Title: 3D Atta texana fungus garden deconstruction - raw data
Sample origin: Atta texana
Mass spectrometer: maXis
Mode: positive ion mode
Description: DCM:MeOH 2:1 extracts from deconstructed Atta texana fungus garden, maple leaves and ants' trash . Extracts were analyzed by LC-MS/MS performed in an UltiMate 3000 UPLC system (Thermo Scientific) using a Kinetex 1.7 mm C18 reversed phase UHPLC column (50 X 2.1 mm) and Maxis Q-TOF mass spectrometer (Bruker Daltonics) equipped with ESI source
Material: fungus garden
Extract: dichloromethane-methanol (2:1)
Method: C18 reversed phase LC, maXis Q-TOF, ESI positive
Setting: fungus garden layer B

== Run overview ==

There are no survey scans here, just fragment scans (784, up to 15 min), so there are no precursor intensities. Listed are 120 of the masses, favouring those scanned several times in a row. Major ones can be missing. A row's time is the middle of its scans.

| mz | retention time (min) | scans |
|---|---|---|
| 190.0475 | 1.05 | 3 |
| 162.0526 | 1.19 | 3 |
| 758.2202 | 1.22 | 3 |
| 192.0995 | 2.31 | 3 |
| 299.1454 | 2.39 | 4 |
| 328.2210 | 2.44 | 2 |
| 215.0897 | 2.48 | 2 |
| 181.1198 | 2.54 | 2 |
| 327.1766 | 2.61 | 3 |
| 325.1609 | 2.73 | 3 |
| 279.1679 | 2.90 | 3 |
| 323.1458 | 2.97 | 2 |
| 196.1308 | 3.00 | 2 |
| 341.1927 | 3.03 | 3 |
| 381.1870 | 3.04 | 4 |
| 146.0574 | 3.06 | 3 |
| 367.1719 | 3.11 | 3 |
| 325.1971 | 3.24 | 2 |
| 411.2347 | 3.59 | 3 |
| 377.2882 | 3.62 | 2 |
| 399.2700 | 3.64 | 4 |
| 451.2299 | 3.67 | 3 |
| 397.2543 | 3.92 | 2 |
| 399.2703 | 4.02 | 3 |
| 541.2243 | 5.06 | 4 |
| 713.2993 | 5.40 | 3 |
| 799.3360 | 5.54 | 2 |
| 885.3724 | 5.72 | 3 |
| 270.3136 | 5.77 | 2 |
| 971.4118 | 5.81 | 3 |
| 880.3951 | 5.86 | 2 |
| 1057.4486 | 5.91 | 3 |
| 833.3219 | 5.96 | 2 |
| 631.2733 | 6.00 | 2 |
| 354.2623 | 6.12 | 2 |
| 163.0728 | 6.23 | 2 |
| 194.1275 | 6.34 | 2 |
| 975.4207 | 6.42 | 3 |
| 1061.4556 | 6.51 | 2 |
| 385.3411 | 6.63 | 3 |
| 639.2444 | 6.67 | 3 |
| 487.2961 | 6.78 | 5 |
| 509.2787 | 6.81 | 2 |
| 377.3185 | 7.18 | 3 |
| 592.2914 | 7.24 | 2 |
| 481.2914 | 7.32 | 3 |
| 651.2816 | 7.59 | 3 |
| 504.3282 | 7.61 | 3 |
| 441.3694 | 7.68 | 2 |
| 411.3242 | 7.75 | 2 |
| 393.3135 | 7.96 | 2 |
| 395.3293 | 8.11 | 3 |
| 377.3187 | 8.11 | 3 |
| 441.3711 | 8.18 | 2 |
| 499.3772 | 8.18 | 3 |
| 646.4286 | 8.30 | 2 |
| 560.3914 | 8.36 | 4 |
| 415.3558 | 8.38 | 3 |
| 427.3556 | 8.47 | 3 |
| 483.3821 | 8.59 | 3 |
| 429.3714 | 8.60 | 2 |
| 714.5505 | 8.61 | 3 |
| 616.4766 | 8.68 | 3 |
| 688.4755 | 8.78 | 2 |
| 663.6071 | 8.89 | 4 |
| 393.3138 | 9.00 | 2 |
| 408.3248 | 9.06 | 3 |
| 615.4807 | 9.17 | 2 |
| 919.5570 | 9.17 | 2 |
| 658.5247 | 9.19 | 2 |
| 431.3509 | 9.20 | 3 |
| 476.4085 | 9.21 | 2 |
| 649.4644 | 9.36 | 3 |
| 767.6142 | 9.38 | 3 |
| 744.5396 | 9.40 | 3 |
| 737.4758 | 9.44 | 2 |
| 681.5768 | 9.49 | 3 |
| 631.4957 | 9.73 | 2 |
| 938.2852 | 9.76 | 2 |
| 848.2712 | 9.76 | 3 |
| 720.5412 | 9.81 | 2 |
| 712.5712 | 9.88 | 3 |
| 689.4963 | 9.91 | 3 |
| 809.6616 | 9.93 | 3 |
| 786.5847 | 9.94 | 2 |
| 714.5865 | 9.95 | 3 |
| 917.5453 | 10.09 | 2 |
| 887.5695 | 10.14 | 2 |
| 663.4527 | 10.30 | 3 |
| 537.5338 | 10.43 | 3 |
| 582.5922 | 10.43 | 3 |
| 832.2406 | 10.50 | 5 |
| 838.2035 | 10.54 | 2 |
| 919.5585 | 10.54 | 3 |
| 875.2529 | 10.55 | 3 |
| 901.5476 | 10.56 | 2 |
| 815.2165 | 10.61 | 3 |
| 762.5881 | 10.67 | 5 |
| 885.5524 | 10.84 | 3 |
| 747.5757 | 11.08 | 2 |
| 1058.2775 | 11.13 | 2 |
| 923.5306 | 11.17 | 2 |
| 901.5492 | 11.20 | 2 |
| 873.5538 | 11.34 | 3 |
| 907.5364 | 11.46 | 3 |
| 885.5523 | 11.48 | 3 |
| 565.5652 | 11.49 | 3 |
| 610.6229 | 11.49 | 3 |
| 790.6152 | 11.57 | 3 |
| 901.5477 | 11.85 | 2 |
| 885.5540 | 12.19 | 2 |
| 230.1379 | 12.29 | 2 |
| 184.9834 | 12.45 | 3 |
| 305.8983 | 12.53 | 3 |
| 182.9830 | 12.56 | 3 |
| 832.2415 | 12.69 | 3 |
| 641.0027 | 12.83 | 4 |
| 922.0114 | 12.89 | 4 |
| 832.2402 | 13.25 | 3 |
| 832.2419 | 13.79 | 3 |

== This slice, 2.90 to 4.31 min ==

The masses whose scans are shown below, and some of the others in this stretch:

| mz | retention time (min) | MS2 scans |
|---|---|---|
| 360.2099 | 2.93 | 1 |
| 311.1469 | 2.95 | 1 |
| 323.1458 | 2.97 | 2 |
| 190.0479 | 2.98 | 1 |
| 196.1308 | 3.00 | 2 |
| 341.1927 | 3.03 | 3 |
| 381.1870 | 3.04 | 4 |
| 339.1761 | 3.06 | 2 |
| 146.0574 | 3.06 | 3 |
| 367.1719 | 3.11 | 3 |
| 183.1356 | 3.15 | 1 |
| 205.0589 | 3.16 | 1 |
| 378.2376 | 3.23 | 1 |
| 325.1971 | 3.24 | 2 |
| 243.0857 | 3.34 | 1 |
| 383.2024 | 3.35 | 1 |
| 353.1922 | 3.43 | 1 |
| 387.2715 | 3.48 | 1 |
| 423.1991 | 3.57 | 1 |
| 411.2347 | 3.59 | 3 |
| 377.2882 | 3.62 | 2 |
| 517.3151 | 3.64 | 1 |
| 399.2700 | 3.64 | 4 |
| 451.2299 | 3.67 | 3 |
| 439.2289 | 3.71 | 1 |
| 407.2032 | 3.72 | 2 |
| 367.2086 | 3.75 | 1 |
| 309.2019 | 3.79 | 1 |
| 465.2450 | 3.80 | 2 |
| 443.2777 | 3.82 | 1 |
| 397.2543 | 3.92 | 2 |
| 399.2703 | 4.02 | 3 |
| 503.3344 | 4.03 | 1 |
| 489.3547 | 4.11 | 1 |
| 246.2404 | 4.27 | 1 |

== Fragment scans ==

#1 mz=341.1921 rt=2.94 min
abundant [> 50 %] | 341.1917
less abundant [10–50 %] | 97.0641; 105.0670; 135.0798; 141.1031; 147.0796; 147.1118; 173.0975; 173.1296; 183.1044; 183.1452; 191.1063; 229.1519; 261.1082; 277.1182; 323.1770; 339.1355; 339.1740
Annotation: Unassigned.

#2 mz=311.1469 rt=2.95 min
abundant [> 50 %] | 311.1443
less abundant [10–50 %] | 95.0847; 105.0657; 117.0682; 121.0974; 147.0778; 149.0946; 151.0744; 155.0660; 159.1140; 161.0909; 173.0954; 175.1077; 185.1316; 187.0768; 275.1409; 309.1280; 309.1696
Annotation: Precursor loses C6H10O5 to 149.0946. By mass alone: 121.0974 C4H13N2O2+, 105.0657 C3H9N2O2+, 95.0847 C7H11+.

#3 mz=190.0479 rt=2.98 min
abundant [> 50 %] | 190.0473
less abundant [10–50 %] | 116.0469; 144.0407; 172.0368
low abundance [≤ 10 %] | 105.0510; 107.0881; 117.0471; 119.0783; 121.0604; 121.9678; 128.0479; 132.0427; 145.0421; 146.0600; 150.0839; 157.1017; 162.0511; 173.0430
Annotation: Best ion formula, uncertain: C8H9NNaO3+. This scan alone may not settle the call. Estimated probability 0.84.
Structure candidates for C8H9NO3 [M+Na]+, most likely first: Glycin, O=C(O)CNc1ccc(O)cc1 (0.34); other (0.66)
Peak assignments: 116.0469 C6H7NNa+ (C2H2O3 lost); 128.0479 C7H7NNa+ (CH2O3 lost); 132.0427 C6H7NNaO+ (C2H2O2 lost); 172.0368 C8H7NNaO2+ (H2O lost); 190.0473 precursor

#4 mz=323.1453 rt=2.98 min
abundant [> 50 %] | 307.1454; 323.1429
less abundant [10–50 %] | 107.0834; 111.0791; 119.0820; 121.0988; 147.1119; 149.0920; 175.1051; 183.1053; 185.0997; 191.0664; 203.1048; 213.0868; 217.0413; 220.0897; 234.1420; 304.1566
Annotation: By mass alone: 149.0920 C5H13N2O3+, 147.1119 C6H15N2O2+.

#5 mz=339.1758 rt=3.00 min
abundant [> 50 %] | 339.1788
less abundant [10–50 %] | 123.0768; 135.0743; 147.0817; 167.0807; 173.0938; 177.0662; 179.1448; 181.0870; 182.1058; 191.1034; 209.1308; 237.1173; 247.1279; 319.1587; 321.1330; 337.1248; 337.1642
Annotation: Best ion formula, uncertain: C16H28NaO6+. This scan alone may not settle the call.

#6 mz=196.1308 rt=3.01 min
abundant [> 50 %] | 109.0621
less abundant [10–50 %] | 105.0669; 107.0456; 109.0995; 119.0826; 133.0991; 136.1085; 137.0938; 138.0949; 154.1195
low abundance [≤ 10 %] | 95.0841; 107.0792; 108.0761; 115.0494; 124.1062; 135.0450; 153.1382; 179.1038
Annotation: Best ion formula, uncertain: C9H19NNaO2+. Estimated probability 0.59.
Peak assignments: 109.0621 C5H10NaO+ (C4H9NO lost); 137.0938 C7H14NaO+ (C2H5NO lost); 154.1195 C7H17NNaO+ (C2H2O lost); 179.1038 C9H16NaO2+ (NH3 lost)

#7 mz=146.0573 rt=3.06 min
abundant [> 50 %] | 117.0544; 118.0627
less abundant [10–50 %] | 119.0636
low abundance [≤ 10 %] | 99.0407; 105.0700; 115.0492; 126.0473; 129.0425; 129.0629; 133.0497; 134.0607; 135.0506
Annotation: Best ion formula, uncertain: C7H9NNaO+. Estimated probability 0.84.
Peak assignments: 118.0627 C6H9NNa+ (CO lost)

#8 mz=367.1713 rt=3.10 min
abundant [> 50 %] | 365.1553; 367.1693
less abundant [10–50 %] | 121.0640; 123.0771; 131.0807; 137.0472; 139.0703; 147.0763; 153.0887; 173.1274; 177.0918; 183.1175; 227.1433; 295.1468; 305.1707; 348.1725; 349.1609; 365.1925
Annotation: Precursor loses H2O to 349.1609. By mass alone: 147.0763 C5H11N2O3+, 131.0807 C5H11N2O2+. Formula candidates: C15H23N6O5+ 0.09.

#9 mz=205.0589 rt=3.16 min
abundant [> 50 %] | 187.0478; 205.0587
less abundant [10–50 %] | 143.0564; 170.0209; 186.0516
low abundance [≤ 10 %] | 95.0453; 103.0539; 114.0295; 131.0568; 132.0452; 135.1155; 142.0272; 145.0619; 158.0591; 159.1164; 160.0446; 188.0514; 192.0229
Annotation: Precursor loses H2O to 187.0478, H2O + NH3 to 170.0209. By mass alone: 103.0539 C8H7+.

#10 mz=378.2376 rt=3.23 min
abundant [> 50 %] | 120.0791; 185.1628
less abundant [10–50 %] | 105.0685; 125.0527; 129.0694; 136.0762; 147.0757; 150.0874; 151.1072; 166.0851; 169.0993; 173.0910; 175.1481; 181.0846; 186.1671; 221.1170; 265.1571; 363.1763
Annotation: Likely formula C20H31N3O4 ([M+H]+, ion C20H32N3O4+).

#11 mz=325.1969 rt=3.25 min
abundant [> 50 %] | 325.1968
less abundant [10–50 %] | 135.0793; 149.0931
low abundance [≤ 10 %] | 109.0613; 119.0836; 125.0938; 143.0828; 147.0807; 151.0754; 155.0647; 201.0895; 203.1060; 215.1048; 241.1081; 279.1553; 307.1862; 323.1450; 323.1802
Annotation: Best ion formula, uncertain: C16H30NaO5+. This scan alone may not settle the call.

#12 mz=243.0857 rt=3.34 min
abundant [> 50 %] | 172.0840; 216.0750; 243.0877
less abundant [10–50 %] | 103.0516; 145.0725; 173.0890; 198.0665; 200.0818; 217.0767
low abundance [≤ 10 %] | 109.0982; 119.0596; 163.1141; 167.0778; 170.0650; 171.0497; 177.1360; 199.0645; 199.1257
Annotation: Precursor loses HCN to 216.0750. By mass alone: 119.0596 C7H7N2+.

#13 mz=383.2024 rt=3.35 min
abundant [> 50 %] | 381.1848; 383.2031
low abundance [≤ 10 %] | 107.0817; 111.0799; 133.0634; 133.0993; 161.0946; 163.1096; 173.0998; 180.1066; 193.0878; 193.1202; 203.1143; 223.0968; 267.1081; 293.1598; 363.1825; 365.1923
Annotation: Precursor loses H2O to 365.1923. By mass alone: 107.0817 C3H11N2O2+.

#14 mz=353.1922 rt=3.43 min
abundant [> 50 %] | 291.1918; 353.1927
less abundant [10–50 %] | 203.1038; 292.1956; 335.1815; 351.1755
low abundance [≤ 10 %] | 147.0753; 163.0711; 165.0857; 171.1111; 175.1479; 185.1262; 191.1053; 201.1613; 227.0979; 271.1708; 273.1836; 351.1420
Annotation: Best ion formula, uncertain: C17H30NaO6+. This scan alone may not settle the call. Estimated probability 0.90.
Peak assignments: 175.1479 C13H19+; 203.1038 C11H16NaO2+; 273.1836 C16H26NaO2+ (CH4O4 lost); 291.1918 C16H28NaO3+ (CH2O3 lost); 335.1815 C17H28NaO5+ (H2O lost); 353.1927 precursor

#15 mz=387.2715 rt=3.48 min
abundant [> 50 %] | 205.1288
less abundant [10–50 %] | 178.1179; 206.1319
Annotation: Best ion formula, uncertain: C20H36N4NaO2+. Another ion of the same compound would help confirm this. Much of the strong signal is not assigned to this ion.

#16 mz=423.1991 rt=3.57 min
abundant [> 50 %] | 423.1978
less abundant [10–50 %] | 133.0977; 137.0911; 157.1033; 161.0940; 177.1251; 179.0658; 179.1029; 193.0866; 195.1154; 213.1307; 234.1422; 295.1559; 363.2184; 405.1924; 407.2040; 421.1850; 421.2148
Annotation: Best ion formula, uncertain: C20H32NaO8+. This scan alone may not settle the call.

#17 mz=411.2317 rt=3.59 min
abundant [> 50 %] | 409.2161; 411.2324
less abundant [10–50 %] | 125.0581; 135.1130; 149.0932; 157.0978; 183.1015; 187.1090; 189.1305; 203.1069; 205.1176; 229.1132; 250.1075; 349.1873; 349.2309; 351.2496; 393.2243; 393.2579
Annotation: By mass alone: 135.1130 C5H15N2O2+.

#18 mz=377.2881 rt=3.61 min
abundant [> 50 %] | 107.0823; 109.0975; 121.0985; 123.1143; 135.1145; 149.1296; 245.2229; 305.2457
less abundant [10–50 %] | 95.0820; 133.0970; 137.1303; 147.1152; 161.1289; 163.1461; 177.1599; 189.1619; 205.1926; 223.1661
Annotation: By mass alone: 133.0970 C5H13N2O2+.

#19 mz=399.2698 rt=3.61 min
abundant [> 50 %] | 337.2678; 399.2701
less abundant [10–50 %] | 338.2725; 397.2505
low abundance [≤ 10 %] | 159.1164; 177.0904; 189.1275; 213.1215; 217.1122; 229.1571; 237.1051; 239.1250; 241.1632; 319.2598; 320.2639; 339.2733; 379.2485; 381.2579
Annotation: Best ion formula, uncertain: C20H40NaO6+. This scan alone may not settle the call. Much of the strong signal is not assigned to this ion.

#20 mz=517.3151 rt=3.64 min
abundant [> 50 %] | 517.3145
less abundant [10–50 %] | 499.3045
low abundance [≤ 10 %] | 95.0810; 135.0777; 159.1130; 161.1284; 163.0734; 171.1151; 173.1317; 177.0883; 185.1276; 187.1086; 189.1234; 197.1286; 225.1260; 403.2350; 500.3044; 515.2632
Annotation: Composition C30H45O7+; not identified further. This scan alone may not settle the call.

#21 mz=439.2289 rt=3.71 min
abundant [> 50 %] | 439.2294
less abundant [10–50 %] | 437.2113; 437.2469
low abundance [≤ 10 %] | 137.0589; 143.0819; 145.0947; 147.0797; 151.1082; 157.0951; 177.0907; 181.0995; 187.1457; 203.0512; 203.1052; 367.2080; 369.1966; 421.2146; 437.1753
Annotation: Best ion formula, uncertain: C21H36NaO8+. This scan alone may not settle the call.

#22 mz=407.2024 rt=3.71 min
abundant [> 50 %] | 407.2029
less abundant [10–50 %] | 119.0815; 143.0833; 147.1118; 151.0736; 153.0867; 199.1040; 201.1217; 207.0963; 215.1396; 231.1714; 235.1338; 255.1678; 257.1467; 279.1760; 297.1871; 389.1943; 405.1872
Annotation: Best ion formula, uncertain: C20H32NaO7+. This scan alone may not settle the call.

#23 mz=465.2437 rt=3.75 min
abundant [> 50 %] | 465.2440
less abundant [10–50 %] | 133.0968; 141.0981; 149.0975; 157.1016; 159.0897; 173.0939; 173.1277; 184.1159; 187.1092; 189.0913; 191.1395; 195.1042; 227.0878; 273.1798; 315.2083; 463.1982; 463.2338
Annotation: Best ion formula, uncertain: C23H38NaO8+. This scan alone may not settle the call.

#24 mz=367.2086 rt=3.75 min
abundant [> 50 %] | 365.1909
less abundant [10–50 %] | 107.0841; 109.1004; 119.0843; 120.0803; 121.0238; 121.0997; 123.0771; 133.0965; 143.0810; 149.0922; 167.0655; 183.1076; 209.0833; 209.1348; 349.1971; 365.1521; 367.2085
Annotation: Precursor loses H2O to 349.1971. By mass alone: 149.0922 C5H13N2O3+, 143.0810 C6H11N2O2+, 133.0965 C5H13N2O2+, 120.0803 C8H10N+, 109.1004 C8H13+.

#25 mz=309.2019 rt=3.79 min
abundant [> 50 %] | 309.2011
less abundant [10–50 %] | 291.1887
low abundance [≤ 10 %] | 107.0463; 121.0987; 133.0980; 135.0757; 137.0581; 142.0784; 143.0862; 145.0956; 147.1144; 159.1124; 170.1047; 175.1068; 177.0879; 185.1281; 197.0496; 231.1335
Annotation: No annotation.

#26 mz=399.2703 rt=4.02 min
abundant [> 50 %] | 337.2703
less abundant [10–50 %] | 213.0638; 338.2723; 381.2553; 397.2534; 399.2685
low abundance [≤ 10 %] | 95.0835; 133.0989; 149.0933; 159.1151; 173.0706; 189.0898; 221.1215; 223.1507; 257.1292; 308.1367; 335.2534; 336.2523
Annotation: Best ion formula, uncertain: C20H40NaO6+. This scan alone may not settle the call. Estimated probability 0.79.
Peak assignments: 149.0933 C8H14NaO+; 337.2703 C19H38NaO3+ (CH2O3 lost); 399.2685 precursor

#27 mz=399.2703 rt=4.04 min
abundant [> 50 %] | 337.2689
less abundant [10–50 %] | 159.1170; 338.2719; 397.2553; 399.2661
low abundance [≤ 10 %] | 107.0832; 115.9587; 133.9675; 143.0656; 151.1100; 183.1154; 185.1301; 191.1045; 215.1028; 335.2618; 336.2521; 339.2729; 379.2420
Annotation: Best ion formula, uncertain: C20H40NaO6+. This scan alone may not settle the call.

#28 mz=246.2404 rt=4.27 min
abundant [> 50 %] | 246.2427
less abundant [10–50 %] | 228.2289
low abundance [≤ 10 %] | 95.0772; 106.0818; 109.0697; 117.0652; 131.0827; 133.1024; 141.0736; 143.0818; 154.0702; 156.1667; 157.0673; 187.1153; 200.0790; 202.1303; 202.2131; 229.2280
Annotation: Precursor loses H2O to 228.2289.

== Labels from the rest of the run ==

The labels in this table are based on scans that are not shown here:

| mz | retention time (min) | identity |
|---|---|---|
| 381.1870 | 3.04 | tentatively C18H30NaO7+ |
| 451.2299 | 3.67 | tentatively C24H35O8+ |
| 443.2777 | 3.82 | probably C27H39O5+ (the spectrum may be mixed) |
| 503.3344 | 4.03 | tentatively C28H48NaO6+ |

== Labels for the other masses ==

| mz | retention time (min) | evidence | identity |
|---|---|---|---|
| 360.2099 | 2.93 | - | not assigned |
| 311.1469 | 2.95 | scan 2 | not assigned |
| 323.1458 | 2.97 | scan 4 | not assigned |
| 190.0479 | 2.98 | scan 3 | tentatively C8H9NNaO3+ |
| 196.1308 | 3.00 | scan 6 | tentatively C9H19NNaO2+ |
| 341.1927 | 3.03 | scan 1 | not assigned |
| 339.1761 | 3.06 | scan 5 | tentatively C16H28NaO6+ |
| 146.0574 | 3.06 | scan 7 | tentatively C7H9NNaO+ |
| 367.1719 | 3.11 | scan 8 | not assigned |
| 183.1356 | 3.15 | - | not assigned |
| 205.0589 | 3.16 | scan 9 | not assigned |
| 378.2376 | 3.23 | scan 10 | probably C20H31N3O4 [M+H]+ |
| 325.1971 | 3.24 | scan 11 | tentatively C16H30NaO5+ |
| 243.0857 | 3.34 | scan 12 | not assigned |
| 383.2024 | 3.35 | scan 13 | not assigned |
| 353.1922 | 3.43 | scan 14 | tentatively C17H30NaO6+ |
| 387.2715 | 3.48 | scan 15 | tentatively C20H36N4NaO2+ (the spectrum may be mixed) |
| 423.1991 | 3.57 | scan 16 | tentatively C20H32NaO8+ |
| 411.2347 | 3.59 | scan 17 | not assigned |
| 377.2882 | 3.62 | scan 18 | not assigned |
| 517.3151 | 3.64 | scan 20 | probably C30H45O7+ |
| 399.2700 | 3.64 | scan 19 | tentatively C20H40NaO6+ (the spectrum may be mixed) |
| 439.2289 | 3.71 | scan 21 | tentatively C21H36NaO8+ |
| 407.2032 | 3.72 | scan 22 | tentatively C20H32NaO7+ |
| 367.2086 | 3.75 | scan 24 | not assigned |
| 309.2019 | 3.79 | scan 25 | not assigned |
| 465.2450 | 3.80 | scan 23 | tentatively C23H38NaO8+ |
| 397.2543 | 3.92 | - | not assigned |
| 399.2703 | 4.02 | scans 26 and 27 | tentatively C20H40NaO6+ |
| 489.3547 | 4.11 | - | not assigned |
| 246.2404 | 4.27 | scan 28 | not assigned |